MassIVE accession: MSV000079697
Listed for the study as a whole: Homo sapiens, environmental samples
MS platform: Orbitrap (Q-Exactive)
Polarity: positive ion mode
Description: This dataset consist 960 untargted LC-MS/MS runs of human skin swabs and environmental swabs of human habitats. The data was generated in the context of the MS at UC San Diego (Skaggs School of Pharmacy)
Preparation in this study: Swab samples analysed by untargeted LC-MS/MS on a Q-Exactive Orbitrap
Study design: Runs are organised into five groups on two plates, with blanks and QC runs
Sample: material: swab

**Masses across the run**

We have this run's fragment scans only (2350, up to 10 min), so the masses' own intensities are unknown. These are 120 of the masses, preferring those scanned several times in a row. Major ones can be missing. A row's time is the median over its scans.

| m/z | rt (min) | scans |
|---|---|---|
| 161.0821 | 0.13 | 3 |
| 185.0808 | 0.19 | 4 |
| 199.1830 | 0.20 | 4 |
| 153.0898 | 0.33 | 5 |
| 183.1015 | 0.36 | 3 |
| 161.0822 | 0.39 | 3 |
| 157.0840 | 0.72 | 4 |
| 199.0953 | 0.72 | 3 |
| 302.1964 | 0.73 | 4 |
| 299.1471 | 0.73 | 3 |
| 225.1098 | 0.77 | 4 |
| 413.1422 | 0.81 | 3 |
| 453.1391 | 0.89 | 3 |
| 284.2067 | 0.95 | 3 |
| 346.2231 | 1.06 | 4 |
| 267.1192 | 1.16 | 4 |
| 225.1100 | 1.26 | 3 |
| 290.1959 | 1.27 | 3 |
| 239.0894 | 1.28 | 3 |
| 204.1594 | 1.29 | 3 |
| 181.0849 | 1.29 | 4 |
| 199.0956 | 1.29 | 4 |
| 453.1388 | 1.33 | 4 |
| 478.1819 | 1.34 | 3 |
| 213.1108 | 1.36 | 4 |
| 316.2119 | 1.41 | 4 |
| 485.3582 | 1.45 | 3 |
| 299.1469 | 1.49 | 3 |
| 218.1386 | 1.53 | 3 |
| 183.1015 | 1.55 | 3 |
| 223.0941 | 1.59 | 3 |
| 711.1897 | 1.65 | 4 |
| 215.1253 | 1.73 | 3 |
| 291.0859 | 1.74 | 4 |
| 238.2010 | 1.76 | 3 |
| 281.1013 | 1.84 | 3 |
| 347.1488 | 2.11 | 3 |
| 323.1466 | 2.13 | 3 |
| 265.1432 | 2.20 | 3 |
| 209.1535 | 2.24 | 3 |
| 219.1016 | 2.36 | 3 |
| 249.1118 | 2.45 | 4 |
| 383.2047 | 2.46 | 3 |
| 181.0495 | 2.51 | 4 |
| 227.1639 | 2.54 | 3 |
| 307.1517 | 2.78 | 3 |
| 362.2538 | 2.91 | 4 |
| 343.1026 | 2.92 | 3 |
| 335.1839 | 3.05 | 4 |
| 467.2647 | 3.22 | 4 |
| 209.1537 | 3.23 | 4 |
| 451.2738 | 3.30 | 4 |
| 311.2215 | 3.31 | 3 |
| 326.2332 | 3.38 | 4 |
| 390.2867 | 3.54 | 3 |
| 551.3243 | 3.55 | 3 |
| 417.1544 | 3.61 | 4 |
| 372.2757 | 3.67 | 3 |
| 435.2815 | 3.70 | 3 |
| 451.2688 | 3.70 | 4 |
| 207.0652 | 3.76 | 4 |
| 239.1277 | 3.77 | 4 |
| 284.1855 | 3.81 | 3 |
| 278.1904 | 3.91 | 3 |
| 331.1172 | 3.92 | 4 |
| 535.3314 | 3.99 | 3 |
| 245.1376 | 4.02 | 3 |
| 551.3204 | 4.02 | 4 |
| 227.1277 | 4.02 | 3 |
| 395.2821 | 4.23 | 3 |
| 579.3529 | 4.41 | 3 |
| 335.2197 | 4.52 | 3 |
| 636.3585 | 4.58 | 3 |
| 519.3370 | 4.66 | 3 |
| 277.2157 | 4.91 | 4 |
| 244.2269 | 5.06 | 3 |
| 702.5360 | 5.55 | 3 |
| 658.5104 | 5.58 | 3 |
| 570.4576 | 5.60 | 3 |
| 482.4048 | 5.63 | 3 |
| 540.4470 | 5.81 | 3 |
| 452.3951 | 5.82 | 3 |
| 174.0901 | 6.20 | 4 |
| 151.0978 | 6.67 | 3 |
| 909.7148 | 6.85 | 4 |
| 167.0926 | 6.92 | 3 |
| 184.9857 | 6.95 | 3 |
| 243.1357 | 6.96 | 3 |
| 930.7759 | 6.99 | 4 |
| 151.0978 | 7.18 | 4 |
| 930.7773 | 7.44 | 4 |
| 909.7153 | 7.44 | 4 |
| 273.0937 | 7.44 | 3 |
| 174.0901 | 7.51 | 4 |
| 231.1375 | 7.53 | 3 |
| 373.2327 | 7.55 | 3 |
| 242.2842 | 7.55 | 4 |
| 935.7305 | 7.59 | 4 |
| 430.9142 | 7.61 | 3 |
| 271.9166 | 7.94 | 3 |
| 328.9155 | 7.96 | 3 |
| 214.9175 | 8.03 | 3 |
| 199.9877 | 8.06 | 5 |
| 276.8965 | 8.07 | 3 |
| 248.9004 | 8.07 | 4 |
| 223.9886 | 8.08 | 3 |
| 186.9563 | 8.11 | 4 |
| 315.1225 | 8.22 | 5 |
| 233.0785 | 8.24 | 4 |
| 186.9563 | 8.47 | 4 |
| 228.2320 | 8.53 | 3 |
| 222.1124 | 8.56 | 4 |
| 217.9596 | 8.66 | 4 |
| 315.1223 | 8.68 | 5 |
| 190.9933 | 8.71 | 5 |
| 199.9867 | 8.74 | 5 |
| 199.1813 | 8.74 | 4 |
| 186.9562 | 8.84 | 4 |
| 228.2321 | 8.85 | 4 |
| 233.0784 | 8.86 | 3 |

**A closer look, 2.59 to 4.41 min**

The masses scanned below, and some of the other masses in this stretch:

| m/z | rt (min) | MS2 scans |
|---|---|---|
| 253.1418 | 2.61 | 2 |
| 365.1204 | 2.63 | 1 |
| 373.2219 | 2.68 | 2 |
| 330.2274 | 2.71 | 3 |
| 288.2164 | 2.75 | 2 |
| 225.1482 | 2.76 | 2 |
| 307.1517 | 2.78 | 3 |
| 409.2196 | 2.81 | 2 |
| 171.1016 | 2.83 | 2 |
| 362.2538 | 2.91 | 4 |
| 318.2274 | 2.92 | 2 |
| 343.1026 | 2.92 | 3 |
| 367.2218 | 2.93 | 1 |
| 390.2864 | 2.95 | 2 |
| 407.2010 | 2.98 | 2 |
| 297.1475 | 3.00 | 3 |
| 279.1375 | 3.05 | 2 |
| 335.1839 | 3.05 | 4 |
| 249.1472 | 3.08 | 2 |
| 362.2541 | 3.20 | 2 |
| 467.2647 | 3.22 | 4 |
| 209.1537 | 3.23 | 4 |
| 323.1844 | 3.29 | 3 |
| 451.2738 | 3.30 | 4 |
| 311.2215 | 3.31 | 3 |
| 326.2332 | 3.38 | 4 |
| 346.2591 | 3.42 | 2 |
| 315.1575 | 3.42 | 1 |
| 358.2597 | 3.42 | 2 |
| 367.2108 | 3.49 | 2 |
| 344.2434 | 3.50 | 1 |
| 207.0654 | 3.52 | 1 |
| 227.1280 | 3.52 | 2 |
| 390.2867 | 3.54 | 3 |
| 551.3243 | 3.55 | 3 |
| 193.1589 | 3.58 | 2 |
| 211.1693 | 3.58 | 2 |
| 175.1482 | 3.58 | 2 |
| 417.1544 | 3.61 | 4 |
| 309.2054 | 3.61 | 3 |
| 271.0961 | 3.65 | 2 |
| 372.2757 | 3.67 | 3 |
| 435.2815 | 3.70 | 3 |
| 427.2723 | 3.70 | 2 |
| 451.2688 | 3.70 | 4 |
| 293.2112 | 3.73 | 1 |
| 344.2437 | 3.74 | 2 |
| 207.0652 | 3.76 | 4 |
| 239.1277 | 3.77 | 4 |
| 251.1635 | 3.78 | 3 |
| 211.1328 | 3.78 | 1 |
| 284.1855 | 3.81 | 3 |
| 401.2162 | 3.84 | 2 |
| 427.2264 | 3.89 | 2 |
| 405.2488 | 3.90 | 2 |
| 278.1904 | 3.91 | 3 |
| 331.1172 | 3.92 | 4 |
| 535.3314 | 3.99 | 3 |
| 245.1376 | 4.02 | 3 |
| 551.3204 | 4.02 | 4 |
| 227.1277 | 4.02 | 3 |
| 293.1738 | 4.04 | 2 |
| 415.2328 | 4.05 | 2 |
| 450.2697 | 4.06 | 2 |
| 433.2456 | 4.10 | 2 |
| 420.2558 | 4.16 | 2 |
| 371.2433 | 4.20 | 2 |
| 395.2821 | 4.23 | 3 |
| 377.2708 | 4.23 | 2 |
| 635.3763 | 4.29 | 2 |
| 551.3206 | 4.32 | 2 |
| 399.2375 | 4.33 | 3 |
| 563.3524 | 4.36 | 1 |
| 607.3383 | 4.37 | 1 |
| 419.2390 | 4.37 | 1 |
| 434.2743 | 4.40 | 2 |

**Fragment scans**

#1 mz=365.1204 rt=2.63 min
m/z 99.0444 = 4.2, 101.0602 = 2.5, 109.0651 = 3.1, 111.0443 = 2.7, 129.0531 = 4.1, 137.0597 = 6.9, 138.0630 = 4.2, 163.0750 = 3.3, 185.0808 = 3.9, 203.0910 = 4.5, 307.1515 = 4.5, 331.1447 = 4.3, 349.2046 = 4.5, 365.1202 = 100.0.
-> Ion C16H22NaO8+, likely [M+Na]+ of C16H22O8; structure open.
Annotated peaks: 99.0444: C5H7O2+ | 101.0602: C5H9O2+ | 109.0651: C7H9O+ | 111.0443: C6H7O2+ | 129.0531: C4H10NaO3+ | 137.0597: C8H9O2+ | 163.0750: C10H11O2+ | 185.0808: C9H13O4+ | 203.0910: C9H15O5+ | 365.1202: precursor

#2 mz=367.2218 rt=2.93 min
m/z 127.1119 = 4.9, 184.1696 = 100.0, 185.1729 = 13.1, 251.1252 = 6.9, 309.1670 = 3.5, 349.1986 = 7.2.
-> Ranked ion formulas (unconfirmed): C19H31N2O5+, score 0.21. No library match.

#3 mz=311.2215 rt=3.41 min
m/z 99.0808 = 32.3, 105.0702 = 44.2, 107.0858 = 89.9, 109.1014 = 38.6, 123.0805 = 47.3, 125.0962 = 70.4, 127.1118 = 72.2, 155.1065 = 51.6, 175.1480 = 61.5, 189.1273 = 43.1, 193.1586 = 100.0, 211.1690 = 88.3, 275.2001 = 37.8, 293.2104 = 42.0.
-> Ion formula C18H31O4+; adduct and structure open.
Annotated peaks: 99.0808: C6H11O+ | 105.0702: C8H9+ | 107.0858: C8H11+ | 109.1014: C8H13+ | 127.1118: C8H15O+ | 155.1065: C9H15O2+ | 175.1480: C13H19+ | 193.1586: C13H21O+ | 211.1690: C13H23O2+ | 275.2001: C18H27O2+ (2 H2O lost)

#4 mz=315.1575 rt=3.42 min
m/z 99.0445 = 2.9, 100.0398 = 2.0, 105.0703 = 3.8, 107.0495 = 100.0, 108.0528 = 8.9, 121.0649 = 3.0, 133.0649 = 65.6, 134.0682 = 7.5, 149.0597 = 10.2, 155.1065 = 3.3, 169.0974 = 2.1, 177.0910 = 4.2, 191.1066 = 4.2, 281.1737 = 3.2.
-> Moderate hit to Platyphyllonol, O=C(CCc1ccc(O)cc1)CC(O)CCc1ccc(O)cc1; C19H22O4 as [M+H]+. The formula is firmer than the structure.
Annotated peaks: 105.0703: C8H9+ | 107.0495: C7H7O+ | 121.0649: C8H9O+ | 133.0649: C9H9O+

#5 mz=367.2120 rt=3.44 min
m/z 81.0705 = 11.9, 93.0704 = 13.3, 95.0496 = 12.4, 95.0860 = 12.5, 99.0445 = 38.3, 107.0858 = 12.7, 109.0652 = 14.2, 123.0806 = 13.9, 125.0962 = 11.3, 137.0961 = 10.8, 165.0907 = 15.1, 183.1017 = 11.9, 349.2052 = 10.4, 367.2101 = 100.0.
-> Ion formula probably C20H31O6+.
Annotated peaks: 81.0705: C6H9+ | 93.0704: C7H9+ | 95.0496: C6H7O+ | 95.0860: C7H11+ | 99.0445: C5H7O2+ | 107.0858: C8H11+ | 109.0652: C7H9O+ | 137.0961: C9H13O+ | 165.0907: C10H13O2+ | 183.1017: C10H15O3+ | 367.2101: precursor

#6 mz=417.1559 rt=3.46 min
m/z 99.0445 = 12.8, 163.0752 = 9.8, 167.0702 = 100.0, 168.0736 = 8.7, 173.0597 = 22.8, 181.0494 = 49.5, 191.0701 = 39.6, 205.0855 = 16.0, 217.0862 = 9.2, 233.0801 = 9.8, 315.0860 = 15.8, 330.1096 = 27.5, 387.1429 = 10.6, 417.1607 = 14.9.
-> Ion formula C22H25O8+; adduct and structure open.
Annotated peaks: 99.0445: C5H7O2+ | 163.0752: C10H11O2+ | 167.0702: C9H11O3+ | 173.0597: C11H9O2+ | 181.0494: C9H9O4+ | 191.0701: C11H11O3+ | 205.0855: C12H13O3+ | 217.0862: C13H13O3+ | 315.0860: C17H15O6+ | 330.1096: C18H18O6+•

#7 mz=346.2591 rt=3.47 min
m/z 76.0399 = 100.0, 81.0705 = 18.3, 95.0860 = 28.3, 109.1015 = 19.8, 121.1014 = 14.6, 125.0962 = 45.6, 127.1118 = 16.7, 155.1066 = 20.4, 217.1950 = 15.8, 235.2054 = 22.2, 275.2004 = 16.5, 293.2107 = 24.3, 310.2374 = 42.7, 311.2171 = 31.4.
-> Ion C18H36NO5+, likely [M+H]+ of C18H35NO5; structure open.
Annotated peaks: 76.0399: C2H6NO2+ | 81.0705: C6H9+ | 95.0860: C7H11+ | 109.1015: C8H13+ | 127.1118: C8H15O+ | 155.1066: C9H15O2+ | 217.1950: C16H25+ | 235.2054: C16H27O+ | 275.2004: C18H27O2+ | 293.2107: C18H29O3+ (2 H2O + NH3 lost) | 310.2374: C18H32NO3+ (2 H2O lost)

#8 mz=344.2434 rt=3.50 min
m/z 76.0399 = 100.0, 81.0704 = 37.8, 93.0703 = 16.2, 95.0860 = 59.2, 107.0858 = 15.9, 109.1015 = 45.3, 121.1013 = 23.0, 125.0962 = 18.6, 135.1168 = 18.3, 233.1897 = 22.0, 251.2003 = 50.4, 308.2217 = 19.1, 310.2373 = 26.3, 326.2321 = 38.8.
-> Ion C18H34NO5+, likely [M+H]+ of C18H33NO5; structure open. Class: Carboxylic acids and derivatives.
Annotated peaks: 76.0399: C2H6NO2+ | 81.0704: C6H9+ | 93.0703: C7H9+ | 95.0860: C7H11+ | 107.0858: C8H11+ | 109.1015: C8H13+ | 135.1168: C10H15+ | 233.1897: C16H25O+ | 251.2003: C16H27O2+ (C2H7NO3 lost) | 308.2217: C18H30NO3+ (2 H2O lost) | 326.2321: C18H32NO4+ (H2O lost)
Possible structures for C18H33NO5 [M+H]+ (probability): O=C(O)CNC(=O)CCCCCCCCC(=O)CCCCCCO (in silico), p=9% | 16-(carboxymethylamino)-16-oxohexadecanoic acid, O=C(O)CCCCCCCCCCCCCCC(=O)NCC(=O)O (in silico), p=3% | something else, p=88%

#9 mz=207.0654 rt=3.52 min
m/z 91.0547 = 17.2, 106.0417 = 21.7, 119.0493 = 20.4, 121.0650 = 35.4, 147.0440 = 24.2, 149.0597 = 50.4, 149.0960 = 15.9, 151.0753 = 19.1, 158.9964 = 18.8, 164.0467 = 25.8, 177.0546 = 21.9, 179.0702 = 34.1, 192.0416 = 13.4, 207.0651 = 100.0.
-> Ion formula C11H11O4+; adduct and structure open.
Annotated peaks: 91.0547: C7H7+ | 106.0417: C7H6O+• | 119.0493: C8H7O+ (C3H4O3 lost) | 121.0650: C8H9O+ (C3H2O3 lost) | 147.0440: C9H7O2+ (C2H4O2 lost) | 149.0597: C9H9O2+ (C2H2O2 lost) | 151.0753: C9H11O2+ (C2O2 lost) | 164.0467: C9H8O3+• | 177.0546: C10H9O3+ (CH2O lost) | 179.0702: C10H11O3+ (CO lost) | 192.0416: C10H8O4+• | 207.0651: precursor
Possible structures (probability): 4-(hydroxymethyl)-5,7-dimethoxy-3H-2-benzofuran-1-one, COc1cc(OC)c2c(c1CO)COC2=O as [M+H-H2O]+, p=7% | 5,7-dimethoxy-1-benzofuran-2-carbaldehyde, COc1cc(OC)c2oc(C=O)cc2c1 as [M+H]+, p=4% | something else, p=89%

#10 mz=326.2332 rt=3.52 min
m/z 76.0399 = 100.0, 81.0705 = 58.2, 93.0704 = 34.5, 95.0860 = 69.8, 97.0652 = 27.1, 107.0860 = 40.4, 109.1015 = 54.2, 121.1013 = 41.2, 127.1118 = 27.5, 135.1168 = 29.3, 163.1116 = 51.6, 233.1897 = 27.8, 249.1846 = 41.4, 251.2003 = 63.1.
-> Ion formula C18H32NO4+; adduct and structure open. Class: Carboxylic acids and derivatives.
Annotated peaks: 76.0399: C2H6NO2+ | 81.0705: C6H9+ | 93.0704: C7H9+ | 95.0860: C7H11+ | 97.0652: C6H9O+ | 107.0860: C8H11+ | 109.1015: C8H13+ | 127.1118: C8H15O+ | 135.1168: C10H15+ | 163.1116: C11H15O+ | 233.1897: C16H25O+ (C2H7NO3 lost) | 249.1846: C16H25O2+ (C2H7NO2 lost) | 251.2003: C16H27O2+ (C2H5NO2 lost)

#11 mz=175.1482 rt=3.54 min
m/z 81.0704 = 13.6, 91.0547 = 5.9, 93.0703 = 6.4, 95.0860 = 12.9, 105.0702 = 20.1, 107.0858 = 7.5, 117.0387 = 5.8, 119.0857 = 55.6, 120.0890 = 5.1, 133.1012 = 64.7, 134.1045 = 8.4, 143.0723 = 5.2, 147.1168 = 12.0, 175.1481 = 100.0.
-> Ion formula C13H19+; adduct and structure open.
Annotated peaks: 81.0704: C6H9+ (C7H10 lost) | 91.0547: C7H7+ (C6H12 lost) | 93.0703: C7H9+ (C6H10 lost) | 95.0860: C7H11+ (C6H8 lost) | 105.0702: C8H9+ (C5H10 lost) | 107.0858: C8H11+ (C5H8 lost) | 119.0857: C9H11+ (C4H8 lost) | 133.1012: C10H13+ (C3H6 lost) | 147.1168: C11H15+ (C2H4 lost) | 175.1481: precursor
Possible structures for C13H20O [M+H-H2O]+ (probability): 2,5,5-trimethyl-1,3,6,7-tetrahydronaphthalen-2-ol, CC1(O)CC=C2C(=CCCC2(C)C)C1, p=12% | CC1=CC2=CC(O)CC(C)(C)C2CC1 (in silico), p=3% | something else, p=85%

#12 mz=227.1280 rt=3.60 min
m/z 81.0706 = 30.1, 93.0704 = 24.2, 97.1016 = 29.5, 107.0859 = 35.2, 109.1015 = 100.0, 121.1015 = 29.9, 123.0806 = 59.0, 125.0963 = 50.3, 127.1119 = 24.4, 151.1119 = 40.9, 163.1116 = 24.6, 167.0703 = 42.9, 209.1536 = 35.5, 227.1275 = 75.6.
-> Ion formula C12H19O4+; adduct and structure open.
Annotated peaks: 81.0706: C6H9+ | 93.0704: C7H9+ | 97.1016: C7H13+ | 107.0859: C8H11+ | 109.1015: C8H13+ | 127.1119: C8H15O+ | 151.1119: C10H15O+ (C2H4O3 lost) | 163.1116: C11H15O+ (CH2O2 + H2O lost) | 167.0703: C9H11O3+ (C3H8O lost) | 227.1275: precursor

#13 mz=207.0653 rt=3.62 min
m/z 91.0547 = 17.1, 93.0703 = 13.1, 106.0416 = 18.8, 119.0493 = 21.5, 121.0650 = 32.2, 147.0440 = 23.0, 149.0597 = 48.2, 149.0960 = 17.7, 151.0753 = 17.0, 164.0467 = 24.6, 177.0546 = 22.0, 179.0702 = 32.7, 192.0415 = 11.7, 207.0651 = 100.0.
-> Ion formula C11H11O4+; adduct and structure open.
Annotated peaks: 91.0547: C7H7+ | 93.0703: C7H9+ | 106.0416: C7H6O+• | 119.0493: C8H7O+ (C3H4O3 lost) | 121.0650: C8H9O+ (C3H2O3 lost) | 147.0440: C9H7O2+ (C2H4O2 lost) | 149.0597: C9H9O2+ (C2H2O2 lost) | 151.0753: C9H11O2+ (C2O2 lost) | 164.0467: C9H8O3+• | 177.0546: C10H9O3+ (CH2O lost) | 179.0702: C10H11O3+ (CO lost) | 192.0415: C10H8O4+• | 207.0651: precursor

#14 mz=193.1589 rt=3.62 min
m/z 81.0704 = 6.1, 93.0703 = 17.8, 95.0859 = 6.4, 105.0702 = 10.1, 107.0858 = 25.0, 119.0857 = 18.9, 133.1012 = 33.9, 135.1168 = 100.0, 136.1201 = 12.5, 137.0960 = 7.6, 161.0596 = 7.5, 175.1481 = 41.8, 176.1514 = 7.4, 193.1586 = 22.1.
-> Ion C13H21O+, likely [M+H]+ of C13H20O; structure open.
Annotated peaks: 81.0704: C6H9+ | 93.0703: C7H9+ | 95.0859: C7H11+ (C6H10O lost) | 105.0702: C8H9+ (C5H12O lost) | 107.0858: C8H11+ (C5H10O lost) | 119.0857: C9H11+ (C4H10O lost) | 133.1012: C10H13+ (C3H8O lost) | 135.1168: C10H15+ (C3H6O lost) | 137.0960: C9H13O+ (C4H8 lost) | 175.1481: C13H19+ (H2O lost) | 193.1586: precursor
Possible structures for C13H20O [M+H]+ (probability): Ionone, CC(=O)C=CC1C(C)=CCCC1(C)C, p=10% | 1-(3-methyl-6-prop-1-en-2-ylcyclohex-2-en-1-yl)propan-2-one, C=C(C)C1CCC(C)=CC1CC(C)=O, p=5% | pseudoionone, CC(=O)C=CC=C(C)CCC=C(C)C, p=4% | something else, p=81%

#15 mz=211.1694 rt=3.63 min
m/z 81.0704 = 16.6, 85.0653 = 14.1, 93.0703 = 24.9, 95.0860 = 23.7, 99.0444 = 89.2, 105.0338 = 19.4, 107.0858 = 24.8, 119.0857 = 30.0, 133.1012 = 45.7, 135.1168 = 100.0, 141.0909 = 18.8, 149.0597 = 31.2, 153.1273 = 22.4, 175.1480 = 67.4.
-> Ion C13H23O2+, likely [M+H]+ of C13H22O2; structure open.
Annotated peaks: 81.0704: C6H9+ | 85.0653: C5H9O+ | 93.0703: C7H9+ | 95.0860: C7H11+ | 99.0444: C5H7O2+ | 107.0858: C8H11+ | 133.1012: C10H13+ | 135.1168: C10H15+ (C3H8O2 lost) | 141.0909: C8H13O2+ (C5H10 lost) | 153.1273: C10H17O+ (C3H6O lost) | 175.1480: C13H19+ (2 H2O lost)

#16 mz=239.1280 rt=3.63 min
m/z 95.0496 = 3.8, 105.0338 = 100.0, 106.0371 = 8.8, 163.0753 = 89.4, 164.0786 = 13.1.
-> Ion C13H19O4+, likely [M+H]+ of C13H18O4; structure open. Class: Benzene and substituted derivatives.
Annotated peaks: 105.0338: C7H5O+ | 163.0753: C10H11O2+ (C3H8O2 lost)

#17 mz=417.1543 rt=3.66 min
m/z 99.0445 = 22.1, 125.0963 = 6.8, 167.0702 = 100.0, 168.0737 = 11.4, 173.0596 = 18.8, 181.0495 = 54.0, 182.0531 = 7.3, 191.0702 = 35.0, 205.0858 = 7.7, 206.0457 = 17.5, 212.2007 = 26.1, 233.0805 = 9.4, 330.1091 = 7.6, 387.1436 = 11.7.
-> Ion formula C22H25O8+; adduct and structure open.
Annotated peaks: 99.0445: C5H7O2+ | 167.0702: C9H11O3+ | 173.0596: C11H9O2+ | 181.0495: C9H9O4+ | 191.0702: C11H11O3+ | 205.0858: C12H13O3+ | 233.0805: C13H13O4+ | 387.1436: C21H23O7+ (CH2O lost)

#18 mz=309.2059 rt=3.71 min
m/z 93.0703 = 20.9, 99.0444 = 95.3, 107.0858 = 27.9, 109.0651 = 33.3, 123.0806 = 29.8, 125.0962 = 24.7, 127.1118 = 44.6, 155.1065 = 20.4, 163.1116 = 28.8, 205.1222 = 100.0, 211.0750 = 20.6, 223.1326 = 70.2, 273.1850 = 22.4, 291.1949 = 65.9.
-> Ion formula C18H29O4+; adduct and structure open.
Annotated peaks: 93.0703: C7H9+ | 99.0444: C5H7O2+ | 107.0858: C8H11+ | 109.0651: C7H9O+ | 127.1118: C8H15O+ | 155.1065: C9H15O2+ | 163.1116: C11H15O+ | 205.1222: C13H17O2+ | 223.1326: C13H19O3+ (C5H10O lost) | 273.1850: C18H25O2+ (2 H2O lost) | 291.1949: C18H27O3+ (H2O lost)

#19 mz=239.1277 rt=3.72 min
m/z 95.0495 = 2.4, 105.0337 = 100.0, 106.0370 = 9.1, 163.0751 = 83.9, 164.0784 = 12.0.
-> Ion C13H19O4+, likely [M+H]+ of C13H18O4; structure open. Class: Benzene and substituted derivatives.
Annotated peaks: 105.0337: C7H5O+ | 163.0751: C10H11O2+ (C3H8O2 lost)

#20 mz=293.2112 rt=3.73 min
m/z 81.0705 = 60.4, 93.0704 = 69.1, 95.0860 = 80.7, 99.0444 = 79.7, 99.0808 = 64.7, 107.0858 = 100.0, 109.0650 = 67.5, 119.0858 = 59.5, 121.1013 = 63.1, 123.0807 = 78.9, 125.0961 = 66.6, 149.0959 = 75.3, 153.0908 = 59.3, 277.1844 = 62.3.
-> Ion formula C18H29O3+; adduct and structure open.
Annotated peaks: 81.0705: C6H9+ | 93.0704: C7H9+ | 95.0860: C7H11+ | 99.0444: C5H7O2+ | 99.0808: C6H11O+ | 107.0858: C8H11+ | 109.0650: C7H9O+ | 119.0858: C9H11+ | 149.0959: C10H13O+ | 153.0908: C9H13O2+

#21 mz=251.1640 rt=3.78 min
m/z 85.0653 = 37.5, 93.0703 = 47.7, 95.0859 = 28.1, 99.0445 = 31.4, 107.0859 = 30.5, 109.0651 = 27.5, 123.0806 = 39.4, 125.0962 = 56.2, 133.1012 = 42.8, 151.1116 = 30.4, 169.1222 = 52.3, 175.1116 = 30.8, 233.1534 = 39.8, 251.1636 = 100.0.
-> Ion formula C15H23O3+; adduct and structure open.
Annotated peaks: 85.0653: C5H9O+ | 93.0703: C7H9+ | 95.0859: C7H11+ | 99.0445: C5H7O2+ | 107.0859: C8H11+ | 109.0651: C7H9O+ | 133.1012: C10H13+ | 151.1116: C10H15O+ | 169.1222: C10H17O2+ (C5H6O lost) | 175.1116: C12H15O+ (C3H8O2 lost) | 233.1534: C15H21O2+ (H2O lost) | 251.1636: precursor

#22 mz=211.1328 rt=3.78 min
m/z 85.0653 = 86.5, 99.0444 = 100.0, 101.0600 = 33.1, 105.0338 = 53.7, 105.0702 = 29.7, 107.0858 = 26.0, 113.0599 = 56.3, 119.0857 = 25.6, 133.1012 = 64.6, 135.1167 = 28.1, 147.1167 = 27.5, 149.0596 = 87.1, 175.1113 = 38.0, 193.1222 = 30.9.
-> Ion formula C12H19O3+; adduct and structure open.
Annotated peaks: 85.0653: C5H9O+ | 99.0444: C5H7O2+ | 101.0600: C5H9O2+ | 105.0338: C7H5O+ | 105.0702: C8H9+ | 107.0858: C8H11+ | 113.0599: C6H9O2+ (C6H10O lost) | 119.0857: C9H11+ (C3H8O3 lost) | 133.1012: C10H13+ (C2H6O3 lost) | 135.1167: C10H15+ (C2H4O3 lost) | 147.1167: C11H15+ (CH2O2 + H2O lost) | 149.0596: C9H9O2+ | 175.1113: C12H15O+ (2 H2O lost) | 193.1222: C12H17O2+ (H2O lost)

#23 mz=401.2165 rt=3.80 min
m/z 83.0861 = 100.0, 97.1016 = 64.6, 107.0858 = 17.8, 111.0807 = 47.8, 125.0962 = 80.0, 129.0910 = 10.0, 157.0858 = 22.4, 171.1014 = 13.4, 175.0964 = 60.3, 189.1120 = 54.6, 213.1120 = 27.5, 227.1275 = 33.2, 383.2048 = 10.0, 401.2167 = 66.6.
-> Ion formula probably C20H33O8+.
Annotated peaks: 83.0861: C6H11+ | 97.1016: C7H13+ | 107.0858: C8H11+ | 111.0807: C7H11O+ | 129.0910: C7H13O2+ | 157.0858: C8H13O3+ | 171.1014: C9H15O3+ | 175.0964: C8H15O4+ | 189.1120: C9H17O4+ | 213.1120: C11H17O4+ | 227.1275: C12H19O4+ | 401.2167: precursor

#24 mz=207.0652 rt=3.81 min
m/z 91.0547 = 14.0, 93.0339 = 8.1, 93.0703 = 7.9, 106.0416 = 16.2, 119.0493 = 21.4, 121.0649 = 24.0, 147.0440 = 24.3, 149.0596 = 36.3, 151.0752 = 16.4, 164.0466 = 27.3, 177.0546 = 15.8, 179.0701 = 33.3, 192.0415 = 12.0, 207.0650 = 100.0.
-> Ion formula C11H11O4+; adduct and structure open.
Annotated peaks: 91.0547: C7H7+ | 93.0339: C6H5O+ | 93.0703: C7H9+ | 106.0416: C7H6O+• | 119.0493: C8H7O+ (C3H4O3 lost) | 121.0649: C8H9O+ (C3H2O3 lost) | 147.0440: C9H7O2+ (C2H4O2 lost) | 149.0596: C9H9O2+ (C2H2O2 lost) | 151.0752: C9H11O2+ (C2O2 lost) | 164.0466: C9H8O3+• | 177.0546: C10H9O3+ (CH2O lost) | 179.0701: C10H11O3+ (CO lost) | 192.0415: C10H8O4+• | 207.0650: precursor

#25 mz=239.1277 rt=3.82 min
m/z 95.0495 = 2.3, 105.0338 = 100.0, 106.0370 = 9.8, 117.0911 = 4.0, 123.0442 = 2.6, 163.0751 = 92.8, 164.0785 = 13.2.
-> Ion C13H19O4+, likely [M+H]+ of C13H18O4; structure open. Class: Benzene and substituted derivatives.
Annotated peaks: 105.0338: C7H5O+ | 163.0751: C10H11O2+ (C3H8O2 lost)

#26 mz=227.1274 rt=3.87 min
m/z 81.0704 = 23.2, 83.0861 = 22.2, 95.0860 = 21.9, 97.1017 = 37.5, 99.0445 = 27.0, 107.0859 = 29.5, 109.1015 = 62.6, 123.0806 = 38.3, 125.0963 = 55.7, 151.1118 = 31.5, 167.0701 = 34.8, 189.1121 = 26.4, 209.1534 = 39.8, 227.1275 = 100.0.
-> Ion formula C12H19O4+; adduct and structure open. May be an in-source fragment.
Annotated peaks: 81.0704: C6H9+ | 83.0861: C6H11+ | 95.0860: C7H11+ | 97.1017: C7H13+ | 99.0445: C5H7O2+ | 107.0859: C8H11+ | 109.1015: C8H13+ | 151.1118: C10H15O+ (C2H4O3 lost) | 167.0701: C9H11O3+ (C3H8O lost) | 189.1121: C9H17O4+ (C3H2 lost) | 227.1275: precursor

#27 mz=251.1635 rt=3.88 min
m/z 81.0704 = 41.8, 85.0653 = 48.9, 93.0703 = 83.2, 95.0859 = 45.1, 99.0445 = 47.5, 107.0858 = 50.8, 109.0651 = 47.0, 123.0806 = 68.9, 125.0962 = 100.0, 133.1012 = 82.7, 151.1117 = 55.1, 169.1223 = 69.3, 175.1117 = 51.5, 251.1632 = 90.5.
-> Ion formula C15H23O3+; adduct and structure open.
Annotated peaks: 81.0704: C6H9+ | 85.0653: C5H9O+ | 93.0703: C7H9+ | 95.0859: C7H11+ | 99.0445: C5H7O2+ | 107.0858: C8H11+ | 109.0651: C7H9O+ | 133.1012: C10H13+ | 151.1117: C10H15O+ | 169.1223: C10H17O2+ (C5H6O lost) | 175.1117: C12H15O+ (C3H8O2 lost) | 251.1632: precursor

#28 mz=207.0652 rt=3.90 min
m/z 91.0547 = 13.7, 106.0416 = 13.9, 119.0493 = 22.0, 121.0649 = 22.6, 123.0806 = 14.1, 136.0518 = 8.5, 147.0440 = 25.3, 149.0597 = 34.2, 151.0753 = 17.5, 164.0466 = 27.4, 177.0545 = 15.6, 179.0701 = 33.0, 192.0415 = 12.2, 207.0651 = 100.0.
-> Ion formula C11H11O4+; adduct and structure open.
Annotated peaks: 91.0547: C7H7+ | 106.0416: C7H6O+• | 119.0493: C8H7O+ (C3H4O3 lost) | 121.0649: C8H9O+ (C3H2O3 lost) | 136.0518: C8H8O2+• | 147.0440: C9H7O2+ (C2H4O2 lost) | 149.0597: C9H9O2+ (C2H2O2 lost) | 151.0753: C9H11O2+ (C2O2 lost) | 164.0466: C9H8O3+• | 177.0545: C10H9O3+ (CH2O lost) | 179.0701: C10H11O3+ (CO lost) | 192.0415: C10H8O4+• | 207.0651: precursor

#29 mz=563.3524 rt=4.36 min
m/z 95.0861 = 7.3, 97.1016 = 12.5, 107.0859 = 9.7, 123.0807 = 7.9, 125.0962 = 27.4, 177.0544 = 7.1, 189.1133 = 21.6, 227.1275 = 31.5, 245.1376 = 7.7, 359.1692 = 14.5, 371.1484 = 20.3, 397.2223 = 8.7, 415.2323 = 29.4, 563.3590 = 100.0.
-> Small ions: 107.0859 C8H11+, 97.1016 C7H13+, 95.0861 C7H11+. No confident formula. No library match.

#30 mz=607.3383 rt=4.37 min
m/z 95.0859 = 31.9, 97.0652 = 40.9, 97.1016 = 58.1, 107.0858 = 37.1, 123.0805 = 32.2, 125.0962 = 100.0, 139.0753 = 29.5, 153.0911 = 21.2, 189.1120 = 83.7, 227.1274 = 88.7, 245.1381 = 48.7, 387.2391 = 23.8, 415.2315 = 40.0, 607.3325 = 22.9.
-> Ranked ion formulas (unconfirmed): C33H52O8P+, score 0.56; C35H47N2O7+, score 0.11. The first would be C33H51O8P as [M+H]+. Assuming C33H52O8P+: fragment formulas: 245.1381 C12H21O5+, 227.1274 C12H19O4+, 189.1120 C9H17O4+, 153.0911 C9H13O2+, 139.0753 C8H11O2+, 107.0858 C8H11+, 97.1016 C7H13+, 97.0652 C6H9O+, 95.0859 C7H11+. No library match.

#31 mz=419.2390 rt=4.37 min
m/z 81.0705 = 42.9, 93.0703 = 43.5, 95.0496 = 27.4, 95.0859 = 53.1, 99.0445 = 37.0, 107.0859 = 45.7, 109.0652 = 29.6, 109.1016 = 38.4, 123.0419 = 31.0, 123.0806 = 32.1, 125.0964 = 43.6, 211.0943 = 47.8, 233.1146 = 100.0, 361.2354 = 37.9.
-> Small ions: 109.1016 C8H13+, 109.0652 C7H9O+, 107.0859 C8H11+, 99.0445 C5H7O2+, 95.0859 C7H11+, 95.0496 C6H7O+, 93.0703 C7H9+, 81.0705 C6H9+. No confident formula. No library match. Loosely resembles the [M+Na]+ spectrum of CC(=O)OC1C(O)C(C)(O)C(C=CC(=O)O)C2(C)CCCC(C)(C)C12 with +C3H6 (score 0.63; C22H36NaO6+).

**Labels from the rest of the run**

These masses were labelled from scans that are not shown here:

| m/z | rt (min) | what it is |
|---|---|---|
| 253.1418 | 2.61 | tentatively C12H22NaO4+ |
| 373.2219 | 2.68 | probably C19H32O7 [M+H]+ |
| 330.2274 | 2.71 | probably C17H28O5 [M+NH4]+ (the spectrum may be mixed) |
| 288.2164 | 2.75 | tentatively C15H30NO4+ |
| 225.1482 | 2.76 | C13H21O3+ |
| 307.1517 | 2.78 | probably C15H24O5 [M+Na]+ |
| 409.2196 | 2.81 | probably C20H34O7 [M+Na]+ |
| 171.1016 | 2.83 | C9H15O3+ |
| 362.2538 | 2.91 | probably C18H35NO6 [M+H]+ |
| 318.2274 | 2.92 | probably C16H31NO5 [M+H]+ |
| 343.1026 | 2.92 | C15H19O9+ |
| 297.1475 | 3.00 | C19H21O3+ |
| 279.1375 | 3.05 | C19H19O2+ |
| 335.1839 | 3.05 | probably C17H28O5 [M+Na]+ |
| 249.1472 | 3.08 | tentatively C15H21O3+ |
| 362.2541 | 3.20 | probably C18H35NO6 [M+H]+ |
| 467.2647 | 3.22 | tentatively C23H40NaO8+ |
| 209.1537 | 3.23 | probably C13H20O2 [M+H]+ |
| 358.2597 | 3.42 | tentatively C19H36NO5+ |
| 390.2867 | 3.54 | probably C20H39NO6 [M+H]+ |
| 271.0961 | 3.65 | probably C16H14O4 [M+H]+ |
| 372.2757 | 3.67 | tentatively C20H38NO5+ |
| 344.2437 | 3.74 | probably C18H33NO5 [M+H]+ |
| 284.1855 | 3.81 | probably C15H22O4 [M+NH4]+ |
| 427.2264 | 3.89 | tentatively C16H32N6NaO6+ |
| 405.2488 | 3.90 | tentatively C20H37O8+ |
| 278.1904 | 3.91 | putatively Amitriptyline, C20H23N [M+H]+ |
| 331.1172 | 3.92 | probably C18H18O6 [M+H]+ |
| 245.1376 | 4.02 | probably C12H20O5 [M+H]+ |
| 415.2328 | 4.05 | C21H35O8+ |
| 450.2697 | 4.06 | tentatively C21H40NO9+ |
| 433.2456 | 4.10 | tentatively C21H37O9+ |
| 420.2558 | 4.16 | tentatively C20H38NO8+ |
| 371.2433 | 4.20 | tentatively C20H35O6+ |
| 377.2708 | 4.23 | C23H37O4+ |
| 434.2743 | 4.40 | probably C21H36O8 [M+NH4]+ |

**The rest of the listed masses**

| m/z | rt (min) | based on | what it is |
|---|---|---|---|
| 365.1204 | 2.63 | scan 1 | probably C16H22O8 [M+Na]+ |
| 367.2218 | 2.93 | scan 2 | unknown |
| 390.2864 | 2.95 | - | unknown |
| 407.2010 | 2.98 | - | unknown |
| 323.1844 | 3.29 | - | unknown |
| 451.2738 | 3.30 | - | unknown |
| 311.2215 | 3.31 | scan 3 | C18H31O4+ |
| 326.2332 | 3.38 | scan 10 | C18H32NO4+ |
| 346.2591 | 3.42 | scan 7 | probably C18H35NO5 [M+H]+ |
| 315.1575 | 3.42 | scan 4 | tentatively Platyphyllonol or an isomer, C19H22O4 [M+H]+ |
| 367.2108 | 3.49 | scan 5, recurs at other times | tentatively C20H31O6+ (perhaps background, or a peak's tail) |
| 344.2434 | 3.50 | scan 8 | probably C18H33NO5 [M+H]+ |
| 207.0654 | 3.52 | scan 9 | C11H11O4+ |
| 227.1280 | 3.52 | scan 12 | C12H19O4+ |
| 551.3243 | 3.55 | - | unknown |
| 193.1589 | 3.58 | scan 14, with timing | probably [M+H-H2O]+ of the molecule that gives 211.1693 (C13H22O2) |
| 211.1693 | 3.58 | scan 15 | probably C13H22O2 [M+H]+ |
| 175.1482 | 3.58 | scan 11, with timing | probably [M+H-2H2O]+ of the molecule that gives 211.1693 (C13H22O2) |
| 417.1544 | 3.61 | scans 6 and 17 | C22H25O8+ |
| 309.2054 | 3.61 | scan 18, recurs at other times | C18H29O4+ (perhaps background, or a peak's tail) |
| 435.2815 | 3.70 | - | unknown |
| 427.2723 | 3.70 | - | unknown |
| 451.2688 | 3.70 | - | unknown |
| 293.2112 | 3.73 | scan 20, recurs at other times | C18H29O3+ (perhaps background, or a peak's tail) |
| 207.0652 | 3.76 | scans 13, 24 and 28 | C11H11O4+ |
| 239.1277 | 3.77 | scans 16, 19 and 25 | probably C13H18O4 [M+H]+ |
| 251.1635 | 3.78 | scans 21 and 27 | C15H23O3+ |
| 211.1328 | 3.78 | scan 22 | C12H19O3+ |
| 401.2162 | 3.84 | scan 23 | tentatively C20H33O8+ |
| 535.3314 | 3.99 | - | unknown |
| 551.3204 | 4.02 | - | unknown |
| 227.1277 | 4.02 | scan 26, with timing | probably [M+H-H2O]+ of the molecule that gives 245.1376 (C12H20O5) |
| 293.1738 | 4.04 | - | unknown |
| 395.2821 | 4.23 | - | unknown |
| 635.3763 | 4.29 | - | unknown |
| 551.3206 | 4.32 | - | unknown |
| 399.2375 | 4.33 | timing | probably [M+H-H2O]+ of the molecule that gives 434.2743 (C21H36O8) |
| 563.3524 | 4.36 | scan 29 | unknown |
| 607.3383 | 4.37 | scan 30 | unknown |
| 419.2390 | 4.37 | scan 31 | unknown |

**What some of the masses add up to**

- At 3.58 min, 3 masses probably come from one molecule, C13H22O2: 211.1693 [M+H]+, 193.1589 [M+H-H2O]+ and 175.1482 [M+H-2H2O]+.
- At 4.02 min, 2 masses probably come from one molecule, C12H20O5: 245.1376 [M+H]+ and 227.1277 [M+H-H2O]+.
- At 4.40 min, 2 masses probably come from one molecule, C21H36O8: 434.2743 [M+NH4]+ and 399.2375 [M+H-H2O]+.